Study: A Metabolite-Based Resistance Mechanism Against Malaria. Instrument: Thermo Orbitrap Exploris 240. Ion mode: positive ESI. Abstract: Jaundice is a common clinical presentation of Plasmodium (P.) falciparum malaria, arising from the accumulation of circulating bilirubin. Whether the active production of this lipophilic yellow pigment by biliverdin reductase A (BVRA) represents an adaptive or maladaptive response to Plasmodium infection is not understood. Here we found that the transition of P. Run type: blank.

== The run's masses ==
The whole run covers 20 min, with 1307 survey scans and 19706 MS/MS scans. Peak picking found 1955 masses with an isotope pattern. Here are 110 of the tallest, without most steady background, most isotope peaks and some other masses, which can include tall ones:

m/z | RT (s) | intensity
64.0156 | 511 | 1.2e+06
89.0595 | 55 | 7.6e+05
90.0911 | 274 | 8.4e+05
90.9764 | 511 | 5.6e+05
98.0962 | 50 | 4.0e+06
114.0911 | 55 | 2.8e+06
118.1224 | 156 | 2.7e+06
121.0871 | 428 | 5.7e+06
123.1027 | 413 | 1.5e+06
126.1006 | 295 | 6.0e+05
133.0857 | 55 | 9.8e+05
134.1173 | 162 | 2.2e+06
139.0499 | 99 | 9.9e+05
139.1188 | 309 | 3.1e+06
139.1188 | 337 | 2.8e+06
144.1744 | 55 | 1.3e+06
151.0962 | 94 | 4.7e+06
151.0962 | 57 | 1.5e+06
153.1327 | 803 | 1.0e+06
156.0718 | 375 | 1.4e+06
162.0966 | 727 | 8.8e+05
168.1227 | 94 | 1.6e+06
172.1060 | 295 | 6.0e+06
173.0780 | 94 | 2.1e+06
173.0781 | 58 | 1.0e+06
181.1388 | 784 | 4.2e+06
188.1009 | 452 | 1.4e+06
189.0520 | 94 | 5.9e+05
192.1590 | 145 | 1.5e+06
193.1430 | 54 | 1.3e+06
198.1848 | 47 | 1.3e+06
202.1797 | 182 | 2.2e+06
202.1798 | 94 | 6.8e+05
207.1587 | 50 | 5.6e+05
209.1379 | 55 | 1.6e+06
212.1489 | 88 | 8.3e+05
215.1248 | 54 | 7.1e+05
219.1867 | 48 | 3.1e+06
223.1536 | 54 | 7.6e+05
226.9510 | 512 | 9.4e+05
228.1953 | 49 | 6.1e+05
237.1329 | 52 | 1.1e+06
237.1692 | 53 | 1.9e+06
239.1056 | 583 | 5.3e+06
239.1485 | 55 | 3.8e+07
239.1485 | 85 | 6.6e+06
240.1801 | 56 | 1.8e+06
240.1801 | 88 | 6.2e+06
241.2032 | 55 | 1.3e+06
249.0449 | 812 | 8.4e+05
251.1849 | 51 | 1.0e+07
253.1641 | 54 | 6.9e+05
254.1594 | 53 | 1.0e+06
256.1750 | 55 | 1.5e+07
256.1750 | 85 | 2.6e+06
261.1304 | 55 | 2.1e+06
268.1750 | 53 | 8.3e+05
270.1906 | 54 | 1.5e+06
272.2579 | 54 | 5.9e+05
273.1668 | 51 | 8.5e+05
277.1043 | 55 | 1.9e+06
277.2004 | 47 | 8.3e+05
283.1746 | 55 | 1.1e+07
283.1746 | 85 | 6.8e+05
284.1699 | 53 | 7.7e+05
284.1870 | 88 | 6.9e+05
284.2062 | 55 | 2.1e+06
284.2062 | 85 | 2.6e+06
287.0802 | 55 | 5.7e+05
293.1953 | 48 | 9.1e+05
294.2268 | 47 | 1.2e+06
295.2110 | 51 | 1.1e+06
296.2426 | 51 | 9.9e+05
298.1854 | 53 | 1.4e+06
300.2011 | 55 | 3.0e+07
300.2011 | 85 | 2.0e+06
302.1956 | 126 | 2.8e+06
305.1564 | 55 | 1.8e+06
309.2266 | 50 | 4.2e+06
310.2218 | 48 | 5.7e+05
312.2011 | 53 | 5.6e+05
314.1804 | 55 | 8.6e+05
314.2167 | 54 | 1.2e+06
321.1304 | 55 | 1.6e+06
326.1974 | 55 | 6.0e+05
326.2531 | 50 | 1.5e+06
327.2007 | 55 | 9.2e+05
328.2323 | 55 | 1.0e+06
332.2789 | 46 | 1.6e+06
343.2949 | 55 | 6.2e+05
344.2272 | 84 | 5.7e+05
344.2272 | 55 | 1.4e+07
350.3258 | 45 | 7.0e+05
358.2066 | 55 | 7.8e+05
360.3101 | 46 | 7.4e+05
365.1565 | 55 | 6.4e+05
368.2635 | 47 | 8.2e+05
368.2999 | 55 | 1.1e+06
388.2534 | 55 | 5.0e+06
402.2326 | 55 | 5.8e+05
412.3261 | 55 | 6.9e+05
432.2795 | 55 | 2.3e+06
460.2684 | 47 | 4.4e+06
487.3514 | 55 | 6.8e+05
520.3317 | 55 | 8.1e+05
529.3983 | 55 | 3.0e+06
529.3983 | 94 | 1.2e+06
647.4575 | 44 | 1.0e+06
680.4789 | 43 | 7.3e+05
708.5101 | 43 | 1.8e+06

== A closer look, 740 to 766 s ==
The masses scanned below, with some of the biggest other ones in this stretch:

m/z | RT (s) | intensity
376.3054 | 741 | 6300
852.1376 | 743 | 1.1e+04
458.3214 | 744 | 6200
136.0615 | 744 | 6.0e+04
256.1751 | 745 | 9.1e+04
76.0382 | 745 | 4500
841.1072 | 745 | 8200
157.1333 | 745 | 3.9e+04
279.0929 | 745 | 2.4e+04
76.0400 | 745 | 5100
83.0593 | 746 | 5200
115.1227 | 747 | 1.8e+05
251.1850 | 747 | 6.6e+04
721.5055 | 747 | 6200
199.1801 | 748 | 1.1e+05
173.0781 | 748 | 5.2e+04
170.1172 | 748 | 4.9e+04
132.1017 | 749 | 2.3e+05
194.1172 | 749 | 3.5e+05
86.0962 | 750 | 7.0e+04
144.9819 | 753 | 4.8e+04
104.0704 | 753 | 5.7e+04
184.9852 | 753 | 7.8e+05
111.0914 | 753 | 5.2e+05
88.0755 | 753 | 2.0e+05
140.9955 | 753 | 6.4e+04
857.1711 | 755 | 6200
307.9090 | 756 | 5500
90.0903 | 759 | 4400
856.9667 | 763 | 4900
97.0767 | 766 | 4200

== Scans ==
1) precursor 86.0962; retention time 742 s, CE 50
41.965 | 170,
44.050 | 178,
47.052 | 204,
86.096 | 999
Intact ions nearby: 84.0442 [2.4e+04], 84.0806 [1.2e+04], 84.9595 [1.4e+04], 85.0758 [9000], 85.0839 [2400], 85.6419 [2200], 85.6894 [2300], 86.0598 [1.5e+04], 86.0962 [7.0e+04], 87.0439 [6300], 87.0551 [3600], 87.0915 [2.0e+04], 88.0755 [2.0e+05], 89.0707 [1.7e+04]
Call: Ion formula probably C5H12N+.

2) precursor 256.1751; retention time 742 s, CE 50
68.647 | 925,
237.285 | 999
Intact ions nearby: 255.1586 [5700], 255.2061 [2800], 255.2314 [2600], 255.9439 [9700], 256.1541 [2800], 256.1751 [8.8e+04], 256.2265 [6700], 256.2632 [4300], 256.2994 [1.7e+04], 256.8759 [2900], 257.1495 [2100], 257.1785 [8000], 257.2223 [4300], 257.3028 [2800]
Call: Composition C10H26NO6+; not identified further. Another ion of the same compound would help confirm this. Some main peaks are unassigned, so the spectrum may be mixed.

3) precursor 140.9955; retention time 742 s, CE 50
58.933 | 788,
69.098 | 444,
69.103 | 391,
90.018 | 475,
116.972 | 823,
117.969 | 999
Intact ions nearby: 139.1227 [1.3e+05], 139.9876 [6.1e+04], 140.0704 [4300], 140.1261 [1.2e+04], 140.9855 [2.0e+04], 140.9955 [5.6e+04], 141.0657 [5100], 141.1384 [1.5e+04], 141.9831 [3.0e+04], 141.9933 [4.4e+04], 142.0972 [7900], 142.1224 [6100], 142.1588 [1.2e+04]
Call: Reads as inorganic or metal-containing ion. This scan alone may not settle the call.

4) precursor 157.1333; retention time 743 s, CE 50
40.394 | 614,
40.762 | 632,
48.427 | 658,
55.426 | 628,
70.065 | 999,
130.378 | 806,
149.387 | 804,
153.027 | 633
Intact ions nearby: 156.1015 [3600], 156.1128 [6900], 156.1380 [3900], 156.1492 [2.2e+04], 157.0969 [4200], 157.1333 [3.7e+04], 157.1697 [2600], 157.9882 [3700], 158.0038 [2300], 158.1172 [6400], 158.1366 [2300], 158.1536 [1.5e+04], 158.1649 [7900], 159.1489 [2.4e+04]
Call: Composition C8H17N2O+; not identified further. This scan alone may not settle the call. Some main peaks are unassigned, so the spectrum may be mixed.

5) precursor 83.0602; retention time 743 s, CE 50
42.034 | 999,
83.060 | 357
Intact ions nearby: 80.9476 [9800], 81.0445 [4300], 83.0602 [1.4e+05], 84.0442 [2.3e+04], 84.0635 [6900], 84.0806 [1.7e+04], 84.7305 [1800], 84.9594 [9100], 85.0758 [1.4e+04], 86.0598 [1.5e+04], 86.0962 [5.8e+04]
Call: Composition C4H7N2+; not identified further. This scan alone may not settle the call.
Assigned peaks:
  42.034 = C2H4N+ loss of C2H3N
  83.060 = C4H7N2+ (precursor)

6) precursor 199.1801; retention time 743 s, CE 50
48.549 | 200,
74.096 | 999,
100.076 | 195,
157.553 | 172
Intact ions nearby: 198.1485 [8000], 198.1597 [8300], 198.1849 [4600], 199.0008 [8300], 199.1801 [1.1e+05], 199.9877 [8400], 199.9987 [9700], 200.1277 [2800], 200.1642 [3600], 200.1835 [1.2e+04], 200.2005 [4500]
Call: Ion C11H23N2O+, likely [M+H]+ of C11H22N2O; structure open.
Chance of each structure for C11H22N2O [M+H]+:
  0.21 3-cyclohexyl-1,1-diethylurea, CCN(CC)C(=O)NC1CCCCC1
  0.79 other
Assigned peaks:
  74.096 = C4H12N+
  100.076 = C5H10NO+ loss of C6H13N

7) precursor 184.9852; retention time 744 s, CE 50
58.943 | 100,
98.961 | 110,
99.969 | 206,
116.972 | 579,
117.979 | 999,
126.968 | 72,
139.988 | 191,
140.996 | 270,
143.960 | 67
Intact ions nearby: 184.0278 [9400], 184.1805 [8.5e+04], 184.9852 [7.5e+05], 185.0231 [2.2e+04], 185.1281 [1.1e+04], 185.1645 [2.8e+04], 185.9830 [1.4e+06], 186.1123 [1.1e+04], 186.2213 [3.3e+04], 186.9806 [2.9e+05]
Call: Reads as inorganic or metal-containing ion.

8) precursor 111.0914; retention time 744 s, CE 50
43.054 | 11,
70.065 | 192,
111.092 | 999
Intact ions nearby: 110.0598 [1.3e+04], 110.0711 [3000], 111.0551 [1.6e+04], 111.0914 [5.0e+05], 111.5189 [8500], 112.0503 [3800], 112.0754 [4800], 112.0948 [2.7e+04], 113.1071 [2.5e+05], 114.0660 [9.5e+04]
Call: Composition C6H11N2+; not identified further. This scan alone may not settle the call.
Assigned peaks:
  43.054 = C3H7+ loss of C3H4N2
  70.065 = C4H8N+ loss of C2H3N
  111.092 = C6H11N2+ (precursor)

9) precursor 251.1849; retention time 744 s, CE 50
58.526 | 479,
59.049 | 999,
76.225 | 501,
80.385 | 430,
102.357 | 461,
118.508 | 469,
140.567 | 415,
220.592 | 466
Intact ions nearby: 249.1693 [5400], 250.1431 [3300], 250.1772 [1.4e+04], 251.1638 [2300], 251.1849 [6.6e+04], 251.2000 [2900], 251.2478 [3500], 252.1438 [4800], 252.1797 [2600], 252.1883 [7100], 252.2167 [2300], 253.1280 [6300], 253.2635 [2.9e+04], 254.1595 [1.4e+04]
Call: Composition C12H27O5+; not identified further. This scan alone may not settle the call. Some main peaks are unassigned, so the spectrum may be mixed.

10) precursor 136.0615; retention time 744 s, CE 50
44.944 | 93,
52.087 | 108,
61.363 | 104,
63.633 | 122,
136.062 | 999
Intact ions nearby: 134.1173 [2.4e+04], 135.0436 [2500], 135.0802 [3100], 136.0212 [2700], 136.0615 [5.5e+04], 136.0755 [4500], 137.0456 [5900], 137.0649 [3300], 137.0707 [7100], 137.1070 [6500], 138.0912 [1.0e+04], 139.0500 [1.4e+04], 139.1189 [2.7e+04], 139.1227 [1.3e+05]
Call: Composition C5H6N5+; not identified further. This scan alone may not settle the call.

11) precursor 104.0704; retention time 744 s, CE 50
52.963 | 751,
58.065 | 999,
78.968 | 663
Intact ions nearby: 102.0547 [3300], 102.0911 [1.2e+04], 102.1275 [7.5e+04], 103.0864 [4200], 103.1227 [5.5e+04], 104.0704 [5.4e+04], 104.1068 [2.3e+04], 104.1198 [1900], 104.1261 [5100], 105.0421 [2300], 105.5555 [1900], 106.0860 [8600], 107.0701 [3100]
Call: Ion C4H10NO2+, likely [M+H]+ of C4H9NO2; structure open.

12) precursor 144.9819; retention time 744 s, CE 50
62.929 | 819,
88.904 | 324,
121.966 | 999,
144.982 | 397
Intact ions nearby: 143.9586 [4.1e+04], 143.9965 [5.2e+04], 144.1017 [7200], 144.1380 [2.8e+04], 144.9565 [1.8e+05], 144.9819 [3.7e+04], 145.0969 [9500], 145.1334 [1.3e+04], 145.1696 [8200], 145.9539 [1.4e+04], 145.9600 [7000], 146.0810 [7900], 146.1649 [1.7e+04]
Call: Reads as inorganic or metal-containing ion. This scan alone may not settle the call. The spectrum may be mixed.

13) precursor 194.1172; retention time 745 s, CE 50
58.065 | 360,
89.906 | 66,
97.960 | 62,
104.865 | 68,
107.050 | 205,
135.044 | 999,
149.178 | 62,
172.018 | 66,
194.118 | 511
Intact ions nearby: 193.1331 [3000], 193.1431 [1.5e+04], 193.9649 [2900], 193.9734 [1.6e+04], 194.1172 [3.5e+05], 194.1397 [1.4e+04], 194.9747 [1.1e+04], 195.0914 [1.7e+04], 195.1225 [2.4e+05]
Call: Mass differences fit C3H9N to 135.044. No formula scored well. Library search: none.

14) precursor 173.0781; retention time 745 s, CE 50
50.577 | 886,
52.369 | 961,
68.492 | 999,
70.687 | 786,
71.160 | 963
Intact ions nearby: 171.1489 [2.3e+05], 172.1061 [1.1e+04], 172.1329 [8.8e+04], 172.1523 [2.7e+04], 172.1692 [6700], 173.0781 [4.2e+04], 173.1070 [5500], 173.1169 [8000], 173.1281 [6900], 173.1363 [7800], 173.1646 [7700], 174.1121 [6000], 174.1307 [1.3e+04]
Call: Composition C6H14NaO4+; not identified further. Another ion of the same compound would help confirm this. Some main peaks are unassigned, so the spectrum may be mixed.

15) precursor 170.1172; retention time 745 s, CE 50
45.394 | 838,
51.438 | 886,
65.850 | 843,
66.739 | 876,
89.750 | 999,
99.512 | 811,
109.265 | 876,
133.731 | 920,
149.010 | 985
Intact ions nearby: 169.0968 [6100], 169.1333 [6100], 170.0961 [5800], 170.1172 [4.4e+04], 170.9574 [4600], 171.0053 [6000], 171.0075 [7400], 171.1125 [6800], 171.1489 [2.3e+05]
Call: Composition C9H16NO2+; not identified further. This scan alone may not settle the call. Some main peaks are unassigned, so the spectrum may be mixed.

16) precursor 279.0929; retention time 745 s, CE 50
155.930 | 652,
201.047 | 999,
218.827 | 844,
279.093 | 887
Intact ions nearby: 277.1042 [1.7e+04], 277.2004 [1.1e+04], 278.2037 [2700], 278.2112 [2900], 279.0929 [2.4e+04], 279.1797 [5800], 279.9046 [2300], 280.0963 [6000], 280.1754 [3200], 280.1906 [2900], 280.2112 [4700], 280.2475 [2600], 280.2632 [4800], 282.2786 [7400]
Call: Tentatively Triphenylphosphine oxide, O=P(c1ccccc1)(c1ccccc1)c1ccccc1 or a related isomer (C18H15OP, [M+H]+).

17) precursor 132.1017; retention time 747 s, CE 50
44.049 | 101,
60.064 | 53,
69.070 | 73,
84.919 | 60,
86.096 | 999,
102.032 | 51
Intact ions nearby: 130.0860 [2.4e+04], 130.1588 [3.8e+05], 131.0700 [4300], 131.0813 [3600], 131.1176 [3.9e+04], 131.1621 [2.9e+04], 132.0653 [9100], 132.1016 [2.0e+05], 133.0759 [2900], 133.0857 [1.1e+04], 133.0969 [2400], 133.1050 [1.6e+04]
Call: [M+H]+ of C6H13NO2; probably Leucine, CC(C)CC(N)C(=O)O or a near isomer. Class: Carboxylic acids and derivatives.
Assigned peaks:
  44.049 = C2H6N+ loss of C4H8O2
  69.070 = C5H9+ loss of CH5NO2
  86.096 = C5H12N+ loss of CH2O2

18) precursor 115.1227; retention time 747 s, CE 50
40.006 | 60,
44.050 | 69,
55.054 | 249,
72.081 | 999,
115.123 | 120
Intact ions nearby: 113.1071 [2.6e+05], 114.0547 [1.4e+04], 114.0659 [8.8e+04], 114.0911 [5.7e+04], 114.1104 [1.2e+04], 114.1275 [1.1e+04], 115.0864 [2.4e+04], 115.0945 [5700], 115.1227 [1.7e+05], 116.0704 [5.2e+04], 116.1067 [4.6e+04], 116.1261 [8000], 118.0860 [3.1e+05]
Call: Ion C6H15N2+, likely [M+H]+ of C6H14N2; structure open.
Chance of each structure for C6H14N2 [M+H]+:
  0.05 2,4,5-trimethylimidazolidine, CC1NC(C)C(C)N1
  0.04 2-methyl-1,3-diazepane, CC1NCCCCN1
  0.04 N'-ethenylbutane-1,4-diamine, C=CNCCCCN
  0.03 2-(aziridin-1-yl)-2-methylpropan-1-amine, CC(C)(CN)N1CC1
  0.84 other
Assigned peaks:
  44.050 = C2H6N+ loss of C4H9N
  55.054 = C4H7+ loss of C2H8N2
  72.081 = C4H10N+ loss of C2H5N
  115.123 = C6H15N2+ (precursor)

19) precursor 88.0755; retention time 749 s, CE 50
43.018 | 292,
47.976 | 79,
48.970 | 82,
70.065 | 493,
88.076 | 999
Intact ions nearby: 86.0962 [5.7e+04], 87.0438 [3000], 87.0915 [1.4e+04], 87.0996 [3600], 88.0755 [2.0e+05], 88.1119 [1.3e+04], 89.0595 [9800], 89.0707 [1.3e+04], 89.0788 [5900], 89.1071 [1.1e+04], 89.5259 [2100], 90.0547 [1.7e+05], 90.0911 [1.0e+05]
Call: Ion C4H10NO+, likely [M+H]+ of C4H9NO; structure open.
Chance of each structure for C4H9NO [M+H]+:
  0.13 2-(1-Aziridinyl)ethanol, OCCN1CC1
  0.05 3-aminobut-3-en-2-ol, C=C(N)C(C)O
  0.04 (1-methylaziridin-2-yl)methanol, CN1CC1CO
  0.78 other
Assigned peaks:
  43.018 = C2H3O+ loss of C2H7N
  70.065 = C4H8N+ loss of H2O
  88.076 = C4H10NO+ (precursor)

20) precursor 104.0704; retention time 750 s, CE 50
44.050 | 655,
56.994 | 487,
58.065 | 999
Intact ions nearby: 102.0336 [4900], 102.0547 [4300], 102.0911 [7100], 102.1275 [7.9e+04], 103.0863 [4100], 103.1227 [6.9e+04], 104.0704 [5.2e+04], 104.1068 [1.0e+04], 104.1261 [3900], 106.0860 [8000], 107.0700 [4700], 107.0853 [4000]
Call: Ion C4H10NO2+, likely [M+H]+ of C4H9NO2; structure open.
Chance of each structure for C4H9NO2 [M+H]+:
  0.25 N-Ethylglycine, CCNCC(=O)O
  0.06 Dimethylglycine, CN(C)CC(=O)O
  0.04 Methyl L-alaninate, COC(=O)C(C)N
  0.65 other
Assigned peaks:
  44.050 = C2H6N+ loss of C2H4O2
  58.065 = C3H8N+ loss of CH2O2

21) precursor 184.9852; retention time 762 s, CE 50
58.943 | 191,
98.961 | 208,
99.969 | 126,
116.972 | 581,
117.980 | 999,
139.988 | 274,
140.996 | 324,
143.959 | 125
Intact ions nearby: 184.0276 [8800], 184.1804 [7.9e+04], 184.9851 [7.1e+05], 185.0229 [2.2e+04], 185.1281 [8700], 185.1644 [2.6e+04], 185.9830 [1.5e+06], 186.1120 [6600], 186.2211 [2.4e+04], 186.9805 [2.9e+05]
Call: Reads as inorganic or metal-containing ion.

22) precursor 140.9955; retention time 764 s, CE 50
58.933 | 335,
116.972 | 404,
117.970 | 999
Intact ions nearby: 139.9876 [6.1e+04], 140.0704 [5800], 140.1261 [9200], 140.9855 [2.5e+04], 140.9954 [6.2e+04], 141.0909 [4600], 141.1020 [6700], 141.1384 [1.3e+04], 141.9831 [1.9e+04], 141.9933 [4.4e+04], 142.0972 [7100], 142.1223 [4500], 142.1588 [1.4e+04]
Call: Reads as inorganic or metal-containing ion. This scan alone may not settle the call.

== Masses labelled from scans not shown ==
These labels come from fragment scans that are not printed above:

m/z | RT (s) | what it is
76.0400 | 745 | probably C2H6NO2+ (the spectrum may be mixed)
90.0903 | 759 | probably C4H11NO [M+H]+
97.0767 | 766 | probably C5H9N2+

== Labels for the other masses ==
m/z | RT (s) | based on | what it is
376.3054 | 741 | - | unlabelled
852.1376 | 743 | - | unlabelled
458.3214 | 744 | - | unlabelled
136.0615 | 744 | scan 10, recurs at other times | probably C5H6N5+ (perhaps background, or a peak's tail)
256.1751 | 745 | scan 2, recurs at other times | probably C10H26NO6+ (the spectrum may be mixed) (perhaps background, or a peak's tail)
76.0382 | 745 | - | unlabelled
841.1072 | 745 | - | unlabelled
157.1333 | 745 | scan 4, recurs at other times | probably C8H17N2O+ (the spectrum may be mixed) (perhaps background, or a peak's tail)
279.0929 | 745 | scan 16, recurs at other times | tentatively Triphenylphosphine oxide or an isomer, C18H15OP [M+H]+, usually a lab contaminant (perhaps background, or a peak's tail)
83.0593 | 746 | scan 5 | probably C4H7N2+
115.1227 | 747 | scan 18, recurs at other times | probably C6H14N2 [M+H]+ (perhaps background, or a peak's tail)
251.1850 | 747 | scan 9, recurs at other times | probably C12H27O5+ (the spectrum may be mixed) (perhaps background, or a peak's tail)
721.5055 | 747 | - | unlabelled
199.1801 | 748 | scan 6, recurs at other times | probably C11H22N2O [M+H]+ (perhaps background, or a peak's tail)
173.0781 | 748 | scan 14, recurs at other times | probably C6H14NaO4+ (the spectrum may be mixed) (perhaps background, or a peak's tail)
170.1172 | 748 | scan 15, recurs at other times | probably C9H16NO2+ (the spectrum may be mixed) (perhaps background, or a peak's tail)
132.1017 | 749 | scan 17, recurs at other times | likely Leucine or an isomer, C6H13NO2 [M+H]+ (perhaps background, or a peak's tail)
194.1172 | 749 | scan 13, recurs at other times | unlabelled (perhaps background, or a peak's tail)
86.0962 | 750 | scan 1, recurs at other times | tentatively C5H12N+ (perhaps background, or a peak's tail)
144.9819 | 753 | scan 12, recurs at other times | probably an inorganic or metal-containing ion (perhaps background, or a peak's tail)
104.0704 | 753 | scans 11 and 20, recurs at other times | probably C4H9NO2 [M+H]+ (perhaps background, or a peak's tail)
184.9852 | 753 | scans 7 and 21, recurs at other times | probably an inorganic or metal-containing ion (perhaps background, or a peak's tail)
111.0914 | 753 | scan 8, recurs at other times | probably C6H11N2+ (perhaps background, or a peak's tail)
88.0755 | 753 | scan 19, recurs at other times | probably C4H9NO [M+H]+ (perhaps background, or a peak's tail)
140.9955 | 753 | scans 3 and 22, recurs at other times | probably an inorganic or metal-containing ion (perhaps background, or a peak's tail)
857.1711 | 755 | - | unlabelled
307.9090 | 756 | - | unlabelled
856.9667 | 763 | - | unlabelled